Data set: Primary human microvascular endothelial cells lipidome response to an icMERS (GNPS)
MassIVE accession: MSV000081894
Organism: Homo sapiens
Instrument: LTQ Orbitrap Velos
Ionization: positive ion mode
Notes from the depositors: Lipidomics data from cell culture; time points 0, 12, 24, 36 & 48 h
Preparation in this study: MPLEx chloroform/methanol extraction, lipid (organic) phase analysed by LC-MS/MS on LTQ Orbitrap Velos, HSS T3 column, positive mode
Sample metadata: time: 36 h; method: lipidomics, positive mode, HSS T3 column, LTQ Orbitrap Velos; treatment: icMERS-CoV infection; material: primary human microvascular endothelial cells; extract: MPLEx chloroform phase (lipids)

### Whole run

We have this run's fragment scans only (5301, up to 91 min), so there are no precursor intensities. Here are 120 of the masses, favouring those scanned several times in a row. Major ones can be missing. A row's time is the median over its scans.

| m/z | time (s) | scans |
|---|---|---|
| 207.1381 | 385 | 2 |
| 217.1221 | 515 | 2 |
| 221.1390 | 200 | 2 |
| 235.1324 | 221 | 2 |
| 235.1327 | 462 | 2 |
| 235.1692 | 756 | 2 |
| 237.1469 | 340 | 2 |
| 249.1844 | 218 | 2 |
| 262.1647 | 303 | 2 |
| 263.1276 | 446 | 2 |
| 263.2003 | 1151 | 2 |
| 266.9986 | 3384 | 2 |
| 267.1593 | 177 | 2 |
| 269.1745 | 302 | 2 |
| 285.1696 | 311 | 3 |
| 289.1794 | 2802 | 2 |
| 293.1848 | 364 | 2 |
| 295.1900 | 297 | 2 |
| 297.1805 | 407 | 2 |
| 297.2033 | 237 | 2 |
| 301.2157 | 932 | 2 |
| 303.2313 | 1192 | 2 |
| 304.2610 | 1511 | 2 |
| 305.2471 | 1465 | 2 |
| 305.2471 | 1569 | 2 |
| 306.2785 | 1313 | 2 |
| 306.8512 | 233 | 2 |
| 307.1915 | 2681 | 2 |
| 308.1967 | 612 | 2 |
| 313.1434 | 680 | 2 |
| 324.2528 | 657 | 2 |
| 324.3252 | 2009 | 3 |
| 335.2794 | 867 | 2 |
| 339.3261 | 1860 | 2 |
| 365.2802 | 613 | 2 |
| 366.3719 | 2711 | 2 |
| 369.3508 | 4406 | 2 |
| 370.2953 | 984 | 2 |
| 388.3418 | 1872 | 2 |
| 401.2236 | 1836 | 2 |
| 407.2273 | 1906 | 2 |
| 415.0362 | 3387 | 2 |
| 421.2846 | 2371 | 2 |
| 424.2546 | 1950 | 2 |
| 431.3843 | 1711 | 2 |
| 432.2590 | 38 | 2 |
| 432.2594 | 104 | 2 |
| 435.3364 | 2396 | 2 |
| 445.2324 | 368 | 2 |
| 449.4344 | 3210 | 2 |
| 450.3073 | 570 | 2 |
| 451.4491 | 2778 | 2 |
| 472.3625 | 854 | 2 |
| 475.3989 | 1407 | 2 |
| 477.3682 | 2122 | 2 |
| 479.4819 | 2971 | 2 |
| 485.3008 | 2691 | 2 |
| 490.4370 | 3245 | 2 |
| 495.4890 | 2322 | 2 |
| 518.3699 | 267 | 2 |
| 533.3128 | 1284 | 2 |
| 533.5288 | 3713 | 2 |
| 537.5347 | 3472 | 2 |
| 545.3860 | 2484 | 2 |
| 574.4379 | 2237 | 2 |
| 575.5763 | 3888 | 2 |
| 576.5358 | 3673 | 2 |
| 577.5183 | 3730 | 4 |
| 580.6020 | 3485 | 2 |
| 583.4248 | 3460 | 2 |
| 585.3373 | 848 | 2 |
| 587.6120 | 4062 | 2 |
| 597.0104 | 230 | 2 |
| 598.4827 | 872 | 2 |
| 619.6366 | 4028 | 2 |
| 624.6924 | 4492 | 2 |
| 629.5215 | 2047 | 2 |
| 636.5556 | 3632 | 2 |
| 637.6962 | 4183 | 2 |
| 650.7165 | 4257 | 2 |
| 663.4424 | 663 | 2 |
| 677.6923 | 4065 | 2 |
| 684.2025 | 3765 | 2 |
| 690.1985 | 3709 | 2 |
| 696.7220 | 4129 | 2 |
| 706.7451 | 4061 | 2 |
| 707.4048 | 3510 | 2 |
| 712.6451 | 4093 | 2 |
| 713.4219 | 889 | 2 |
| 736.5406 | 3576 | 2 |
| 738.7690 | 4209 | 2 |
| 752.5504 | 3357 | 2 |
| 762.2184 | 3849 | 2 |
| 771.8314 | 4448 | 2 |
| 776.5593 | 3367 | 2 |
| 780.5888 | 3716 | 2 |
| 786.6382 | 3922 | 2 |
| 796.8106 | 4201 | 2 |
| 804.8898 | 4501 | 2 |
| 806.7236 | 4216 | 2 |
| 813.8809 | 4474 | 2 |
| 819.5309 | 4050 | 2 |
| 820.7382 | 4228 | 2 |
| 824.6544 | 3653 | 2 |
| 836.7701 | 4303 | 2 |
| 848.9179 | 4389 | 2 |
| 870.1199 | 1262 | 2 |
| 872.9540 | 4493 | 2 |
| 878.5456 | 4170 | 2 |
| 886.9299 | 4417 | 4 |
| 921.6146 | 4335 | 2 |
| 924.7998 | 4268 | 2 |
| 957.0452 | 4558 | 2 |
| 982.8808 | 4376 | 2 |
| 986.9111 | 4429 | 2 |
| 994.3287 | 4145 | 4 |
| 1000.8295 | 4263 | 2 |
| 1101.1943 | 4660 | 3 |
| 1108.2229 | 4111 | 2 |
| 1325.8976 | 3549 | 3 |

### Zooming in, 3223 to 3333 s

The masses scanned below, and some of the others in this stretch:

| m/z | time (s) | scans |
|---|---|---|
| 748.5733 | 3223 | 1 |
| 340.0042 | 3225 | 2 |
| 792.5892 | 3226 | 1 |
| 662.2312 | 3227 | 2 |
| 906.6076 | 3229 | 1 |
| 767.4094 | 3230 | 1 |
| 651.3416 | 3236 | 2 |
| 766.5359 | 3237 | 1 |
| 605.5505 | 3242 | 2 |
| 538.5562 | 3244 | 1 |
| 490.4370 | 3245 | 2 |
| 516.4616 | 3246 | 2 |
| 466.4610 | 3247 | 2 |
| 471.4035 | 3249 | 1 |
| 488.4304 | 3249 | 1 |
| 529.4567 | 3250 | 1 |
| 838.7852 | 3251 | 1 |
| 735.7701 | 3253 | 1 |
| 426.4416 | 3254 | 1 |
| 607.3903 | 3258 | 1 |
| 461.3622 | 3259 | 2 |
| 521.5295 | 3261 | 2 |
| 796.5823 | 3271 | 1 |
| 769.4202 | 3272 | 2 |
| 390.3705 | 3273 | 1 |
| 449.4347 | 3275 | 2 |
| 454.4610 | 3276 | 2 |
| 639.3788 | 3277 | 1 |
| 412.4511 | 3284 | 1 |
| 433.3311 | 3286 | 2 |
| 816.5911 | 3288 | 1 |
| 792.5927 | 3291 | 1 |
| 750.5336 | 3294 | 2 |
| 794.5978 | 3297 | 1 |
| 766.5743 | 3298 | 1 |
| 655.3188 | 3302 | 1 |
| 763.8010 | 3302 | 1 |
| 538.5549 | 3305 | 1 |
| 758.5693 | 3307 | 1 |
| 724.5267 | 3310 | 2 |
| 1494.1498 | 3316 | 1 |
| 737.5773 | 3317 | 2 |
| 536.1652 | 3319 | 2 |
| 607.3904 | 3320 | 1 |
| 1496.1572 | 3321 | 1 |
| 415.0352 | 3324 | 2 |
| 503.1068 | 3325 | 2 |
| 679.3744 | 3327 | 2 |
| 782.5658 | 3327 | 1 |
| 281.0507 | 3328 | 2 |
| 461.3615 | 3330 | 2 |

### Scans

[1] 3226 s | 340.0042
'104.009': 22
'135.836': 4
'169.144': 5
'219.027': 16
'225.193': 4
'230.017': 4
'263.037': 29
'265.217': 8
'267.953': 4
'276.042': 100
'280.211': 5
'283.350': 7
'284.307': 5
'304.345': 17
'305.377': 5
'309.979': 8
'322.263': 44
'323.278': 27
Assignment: Ion formula probably C14H11ClNO5S+. This scan alone may not settle the call.
Annotated peaks: 276.042 = C14H11ClNO3+ (loss of O2S) | 263.037 = C13H11O4S+ (loss of CClNO)

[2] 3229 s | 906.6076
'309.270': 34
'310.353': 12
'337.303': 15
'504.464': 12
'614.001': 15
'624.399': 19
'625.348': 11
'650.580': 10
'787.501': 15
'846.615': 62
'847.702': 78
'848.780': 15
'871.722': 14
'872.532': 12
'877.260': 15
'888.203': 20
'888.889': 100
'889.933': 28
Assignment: Ion formula probably C47H89NO13P+. This scan alone may not settle the call. Some main peaks are unassigned, so the spectrum may be mixed.

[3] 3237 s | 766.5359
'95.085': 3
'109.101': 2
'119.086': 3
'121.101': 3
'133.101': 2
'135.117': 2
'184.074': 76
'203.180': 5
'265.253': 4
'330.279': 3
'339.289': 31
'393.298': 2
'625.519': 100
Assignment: The ion is C43H77NO8P+. Class: Glycerophospholipids.
Annotated peaks: 625.519 = C41H69O4+ | 339.289 = C21H39O3+ | 265.253 = C18H33O+ | 203.180 = C15H23+ | 184.074 = C5H15NO4P+

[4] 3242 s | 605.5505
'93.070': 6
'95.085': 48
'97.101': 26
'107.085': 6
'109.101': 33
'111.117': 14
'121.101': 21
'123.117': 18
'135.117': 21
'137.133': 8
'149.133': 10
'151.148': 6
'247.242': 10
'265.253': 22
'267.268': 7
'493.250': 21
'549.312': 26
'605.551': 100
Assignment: The ion is C39H73O4+. Class: Glycerolipids.
Annotated peaks: 605.551 = precursor | 267.268 = C18H35O+ | 265.253 = C18H33O+ | 247.242 = C18H31+ | 151.148 = C11H19+ | 149.133 = C11H17+ | 137.133 = C10H17+ | 135.117 = C10H15+ | 123.117 = C9H15+ | 121.101 = C9H13+ | 111.117 = C8H15+ | 109.101 = C8H13+ | 107.085 = C8H11+ | 97.101 = C7H13+ | 95.085 = C7H11+ | 93.070 = C7H9+

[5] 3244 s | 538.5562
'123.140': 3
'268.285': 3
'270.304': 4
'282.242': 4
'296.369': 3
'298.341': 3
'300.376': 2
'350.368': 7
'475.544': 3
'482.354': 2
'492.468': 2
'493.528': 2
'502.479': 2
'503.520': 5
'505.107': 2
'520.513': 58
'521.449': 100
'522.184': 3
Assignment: Ion formula probably C35H72NO2+. This scan alone may not settle the call.

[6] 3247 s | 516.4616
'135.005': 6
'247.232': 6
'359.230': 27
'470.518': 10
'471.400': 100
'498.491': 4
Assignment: Ion formula probably C30H62NO5+. This scan alone may not settle the call.

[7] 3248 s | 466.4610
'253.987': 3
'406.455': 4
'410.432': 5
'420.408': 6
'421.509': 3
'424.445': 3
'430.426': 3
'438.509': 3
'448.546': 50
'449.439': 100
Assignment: Ion formula probably C30H60NO2+.

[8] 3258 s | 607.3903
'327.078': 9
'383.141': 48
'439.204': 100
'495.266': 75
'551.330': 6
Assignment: C38H56O4P+; most likely C38H55O4P as [M+H]+. No structure assigned. Class: Organic phosphoric acids and derivatives.
Ranked candidates for C38H55O4P [M+H]+: 0.16 CC(C)(C)c1ccc(OP(=O)(Oc2ccc(C(C)(C)C)cc2C(C)(C)C)Oc2ccc(C(C)(C)C)cc2C(C)(C)C)cc1 (in silico) | 0.04 (2-tert-butylphenyl) bis(2,4-ditert-butylphenyl) phosphate, CC(C)(C)c1ccc(OP(=O)(Oc2ccccc2C(C)(C)C)Oc2ccc(C(C)(C)C)cc2C(C)(C)C)c(C(C)(C)C)c1 | 0.80 other
Annotated peaks: 551.330 = C34H48O4P+ (loss of C4H8) | 495.266 = C30H40O4P+ | 439.204 = C26H32O4P+ | 383.141 = C22H24O4P+ | 327.078 = C18H16O4P+

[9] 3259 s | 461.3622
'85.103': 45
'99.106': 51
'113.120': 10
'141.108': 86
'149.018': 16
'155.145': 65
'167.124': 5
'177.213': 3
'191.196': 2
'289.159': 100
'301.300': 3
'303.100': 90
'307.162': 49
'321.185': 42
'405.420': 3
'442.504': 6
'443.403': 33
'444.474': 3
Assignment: The ion is C29H49O4+. This scan alone may not settle the call. Some main peaks are unassigned, so the spectrum may be mixed.

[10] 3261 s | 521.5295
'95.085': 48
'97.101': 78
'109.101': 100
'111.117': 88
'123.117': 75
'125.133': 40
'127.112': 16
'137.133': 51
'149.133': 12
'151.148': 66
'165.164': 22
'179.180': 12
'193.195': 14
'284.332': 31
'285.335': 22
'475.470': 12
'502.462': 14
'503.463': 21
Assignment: Ion formula probably C35H69O2+. This scan alone may not settle the call.
Annotated peaks: 193.195 = C14H25+ | 179.180 = C13H23+ | 165.164 = C12H21+ | 151.148 = C11H19+ | 149.133 = C11H17+ | 137.133 = C10H17+ | 127.112 = C8H15O+ | 125.133 = C9H17+ | 123.117 = C9H15+ | 111.117 = C8H15+ | 109.101 = C8H13+ | 97.101 = C7H13+ | 95.085 = C7H11+

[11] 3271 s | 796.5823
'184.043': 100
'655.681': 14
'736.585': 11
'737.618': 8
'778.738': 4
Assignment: Ion formula probably C45H83NO8P+. This scan alone may not settle the call.

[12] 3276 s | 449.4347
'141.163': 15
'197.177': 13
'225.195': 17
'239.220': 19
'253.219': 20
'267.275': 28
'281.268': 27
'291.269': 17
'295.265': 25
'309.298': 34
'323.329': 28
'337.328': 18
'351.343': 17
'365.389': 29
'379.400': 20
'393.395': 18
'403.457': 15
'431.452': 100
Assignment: Ion formula probably C30H57O2+. This scan alone may not settle the call. Some main peaks are unassigned, so the spectrum may be mixed.

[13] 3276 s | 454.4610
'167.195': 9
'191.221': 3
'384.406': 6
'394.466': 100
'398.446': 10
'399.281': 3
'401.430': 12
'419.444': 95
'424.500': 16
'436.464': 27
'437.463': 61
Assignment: The ion is C29H60NO2+. This scan alone may not settle the call. Some main peaks are unassigned, so the spectrum may be mixed.

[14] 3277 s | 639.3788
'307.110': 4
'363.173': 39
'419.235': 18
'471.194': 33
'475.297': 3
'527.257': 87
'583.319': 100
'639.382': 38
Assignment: Formula candidates: C38H56O6P+ 0.28.

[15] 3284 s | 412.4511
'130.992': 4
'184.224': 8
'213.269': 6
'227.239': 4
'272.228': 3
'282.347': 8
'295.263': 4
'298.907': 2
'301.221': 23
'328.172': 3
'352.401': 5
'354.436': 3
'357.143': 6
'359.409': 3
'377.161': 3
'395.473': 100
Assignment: The ion is C27H58NO+. This scan alone may not settle the call. Some main peaks are unassigned, so the spectrum may be mixed.

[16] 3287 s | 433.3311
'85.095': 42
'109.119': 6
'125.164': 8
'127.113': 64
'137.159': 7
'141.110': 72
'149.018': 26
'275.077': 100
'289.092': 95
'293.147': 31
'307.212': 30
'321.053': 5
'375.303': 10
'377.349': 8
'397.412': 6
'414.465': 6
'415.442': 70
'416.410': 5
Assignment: The ion is C27H45O4+. This scan alone may not settle the call. Some main peaks are unassigned, so the spectrum may be mixed.

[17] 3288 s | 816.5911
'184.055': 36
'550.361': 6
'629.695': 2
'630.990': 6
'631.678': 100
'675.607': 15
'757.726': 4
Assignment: Ion formula probably C46H84NNaO7P+. Another ion of the same compound would help confirm this. Some main peaks are unassigned, so the spectrum may be mixed.

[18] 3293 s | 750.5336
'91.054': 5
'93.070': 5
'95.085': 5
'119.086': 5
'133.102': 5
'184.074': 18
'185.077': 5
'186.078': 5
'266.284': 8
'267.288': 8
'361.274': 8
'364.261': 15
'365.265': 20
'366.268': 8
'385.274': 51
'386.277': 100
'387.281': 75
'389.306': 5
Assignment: By mass alone: 133.102 C10H13+, 93.070 C7H9+, 91.054 C7H7+.

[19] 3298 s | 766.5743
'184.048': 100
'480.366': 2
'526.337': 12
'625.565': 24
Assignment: Ion formula probably C44H81NO7P+. This scan alone may not settle the call.

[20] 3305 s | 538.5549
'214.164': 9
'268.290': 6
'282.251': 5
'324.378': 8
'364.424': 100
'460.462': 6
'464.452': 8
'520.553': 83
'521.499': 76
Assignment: Ion formula probably C35H72NO2+.

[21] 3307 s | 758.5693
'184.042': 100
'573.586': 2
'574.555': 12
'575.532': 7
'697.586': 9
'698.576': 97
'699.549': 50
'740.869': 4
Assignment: Ion formula probably C42H81NO8P+. This scan alone may not settle the call.

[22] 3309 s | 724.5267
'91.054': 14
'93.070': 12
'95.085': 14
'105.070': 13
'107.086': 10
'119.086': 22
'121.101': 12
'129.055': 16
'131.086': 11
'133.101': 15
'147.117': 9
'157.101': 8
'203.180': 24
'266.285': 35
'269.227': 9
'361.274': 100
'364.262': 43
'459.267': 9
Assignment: The ion is C41H75NO7P+. Class: Glycerophospholipids.
Annotated peaks: 364.262 = C18H39NO4P+ | 361.274 = C23H37O3+ | 269.227 = C20H29+ | 266.285 = C18H36N+ | 203.180 = C15H23+ | 157.101 = C12H13+ | 147.117 = C11H15+ | 133.101 = C10H13+ | 131.086 = C10H11+ | 129.055 = C6H9O3+ | 121.101 = C9H13+ | 119.086 = C9H11+ | 107.086 = C8H11+ | 105.070 = C8H9+ | 95.085 = C7H11+ | 93.070 = C7H9+ | 91.054 = C7H7+

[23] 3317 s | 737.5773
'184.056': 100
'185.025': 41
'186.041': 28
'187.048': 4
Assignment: Ion formula probably C39H82N2O8P+. This scan alone may not settle the call. Some main peaks are unassigned, so the spectrum may be mixed.

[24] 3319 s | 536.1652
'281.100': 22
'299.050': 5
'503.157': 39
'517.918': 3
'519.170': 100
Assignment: Reads as siloxane background ion. This scan alone may not settle the call.

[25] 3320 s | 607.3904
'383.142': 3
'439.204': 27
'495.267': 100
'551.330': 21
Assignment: C38H56O4P+; most likely C38H55O4P as [M+H]+. No structure assigned. Class: Organic phosphoric acids and derivatives.
Ranked candidates for C38H55O4P [M+H]+: 0.16 CC(C)(C)c1ccc(OP(=O)(Oc2ccc(C(C)(C)C)cc2C(C)(C)C)Oc2ccc(C(C)(C)C)cc2C(C)(C)C)cc1 (in silico) | 0.04 (2-tert-butylphenyl) bis(2,4-ditert-butylphenyl) phosphate, CC(C)(C)c1ccc(OP(=O)(Oc2ccccc2C(C)(C)C)Oc2ccc(C(C)(C)C)cc2C(C)(C)C)c(C(C)(C)C)c1 | 0.80 other
Annotated peaks: 551.330 = C34H48O4P+ (loss of C4H8) | 495.267 = C30H40O4P+ | 439.204 = C26H32O4P+

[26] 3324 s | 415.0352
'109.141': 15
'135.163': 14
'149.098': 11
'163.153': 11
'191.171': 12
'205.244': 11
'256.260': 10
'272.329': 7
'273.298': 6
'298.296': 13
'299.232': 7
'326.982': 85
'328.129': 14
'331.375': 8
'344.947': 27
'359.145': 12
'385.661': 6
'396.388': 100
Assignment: Reads as inorganic or metal-containing ion. This scan alone may not settle the call.

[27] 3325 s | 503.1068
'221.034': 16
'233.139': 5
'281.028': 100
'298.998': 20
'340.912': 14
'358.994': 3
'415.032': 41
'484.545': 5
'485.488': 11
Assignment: Reads as siloxane background ion. This scan alone may not settle the call.

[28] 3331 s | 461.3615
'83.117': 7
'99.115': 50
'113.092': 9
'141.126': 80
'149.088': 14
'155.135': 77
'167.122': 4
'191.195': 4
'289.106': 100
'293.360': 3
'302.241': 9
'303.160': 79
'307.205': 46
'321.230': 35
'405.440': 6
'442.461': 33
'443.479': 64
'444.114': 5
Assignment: The ion is C29H49O4+. This scan alone may not settle the call. Some main peaks are unassigned, so the spectrum may be mixed.

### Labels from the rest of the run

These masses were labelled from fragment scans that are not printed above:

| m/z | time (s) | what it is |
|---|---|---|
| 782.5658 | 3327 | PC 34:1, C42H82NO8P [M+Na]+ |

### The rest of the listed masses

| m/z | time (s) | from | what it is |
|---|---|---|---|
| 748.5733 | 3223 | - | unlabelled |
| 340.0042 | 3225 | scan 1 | tentatively C14H11ClNO5S+ |
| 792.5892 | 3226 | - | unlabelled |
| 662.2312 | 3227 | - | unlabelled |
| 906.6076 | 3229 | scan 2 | tentatively C47H89NO13P+ (the spectrum may be mixed) |
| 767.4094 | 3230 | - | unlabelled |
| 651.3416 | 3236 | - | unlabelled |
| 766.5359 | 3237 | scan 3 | C43H77NO8P+ |
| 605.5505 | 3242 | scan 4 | C39H73O4+ |
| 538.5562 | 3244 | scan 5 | tentatively C35H72NO2+ |
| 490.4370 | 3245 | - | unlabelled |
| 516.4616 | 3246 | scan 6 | tentatively C30H62NO5+ |
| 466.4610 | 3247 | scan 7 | tentatively C30H60NO2+ |
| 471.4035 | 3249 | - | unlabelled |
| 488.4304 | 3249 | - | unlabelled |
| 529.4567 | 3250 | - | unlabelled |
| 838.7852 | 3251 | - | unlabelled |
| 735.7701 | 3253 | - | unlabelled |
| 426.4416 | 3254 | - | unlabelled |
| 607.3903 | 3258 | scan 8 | probably C38H55O4P [M+H]+ |
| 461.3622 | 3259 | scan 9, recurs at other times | probably C29H49O4+ (the spectrum may be mixed) (perhaps background, or a peak's tail) |
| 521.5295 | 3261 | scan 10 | tentatively C35H69O2+ |
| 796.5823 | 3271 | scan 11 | tentatively C45H83NO8P+ |
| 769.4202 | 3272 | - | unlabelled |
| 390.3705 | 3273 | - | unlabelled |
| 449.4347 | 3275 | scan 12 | tentatively C30H57O2+ (the spectrum may be mixed) |
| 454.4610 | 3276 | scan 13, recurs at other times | probably C29H60NO2+ (the spectrum may be mixed) (perhaps background, or a peak's tail) |
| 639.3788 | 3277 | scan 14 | unlabelled |
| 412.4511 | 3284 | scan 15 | probably C27H58NO+ (the spectrum may be mixed) |
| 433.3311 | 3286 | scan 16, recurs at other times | probably C27H45O4+ (the spectrum may be mixed) (perhaps background, or a peak's tail) |
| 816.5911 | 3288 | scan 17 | tentatively C46H84NNaO7P+ (the spectrum may be mixed) |
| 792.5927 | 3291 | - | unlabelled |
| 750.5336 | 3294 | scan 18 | unlabelled |
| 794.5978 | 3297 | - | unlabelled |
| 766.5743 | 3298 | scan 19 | tentatively C44H81NO7P+ |
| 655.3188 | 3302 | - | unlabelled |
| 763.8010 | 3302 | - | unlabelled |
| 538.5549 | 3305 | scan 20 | tentatively C35H72NO2+ |
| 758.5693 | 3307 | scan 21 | tentatively C42H81NO8P+ |
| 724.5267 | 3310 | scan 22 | C41H75NO7P+ |
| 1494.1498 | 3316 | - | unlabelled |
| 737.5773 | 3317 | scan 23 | tentatively C39H82N2O8P+ (the spectrum may be mixed) |
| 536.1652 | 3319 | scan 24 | probably a siloxane background ion |
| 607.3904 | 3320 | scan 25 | probably C38H55O4P [M+H]+ |
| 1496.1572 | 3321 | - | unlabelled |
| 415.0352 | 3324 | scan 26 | probably an inorganic or metal-containing ion |
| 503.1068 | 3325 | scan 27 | probably a siloxane background ion |
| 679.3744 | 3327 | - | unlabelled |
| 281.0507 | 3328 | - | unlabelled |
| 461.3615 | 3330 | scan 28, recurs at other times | probably C29H49O4+ (the spectrum may be mixed) (perhaps background, or a peak's tail) |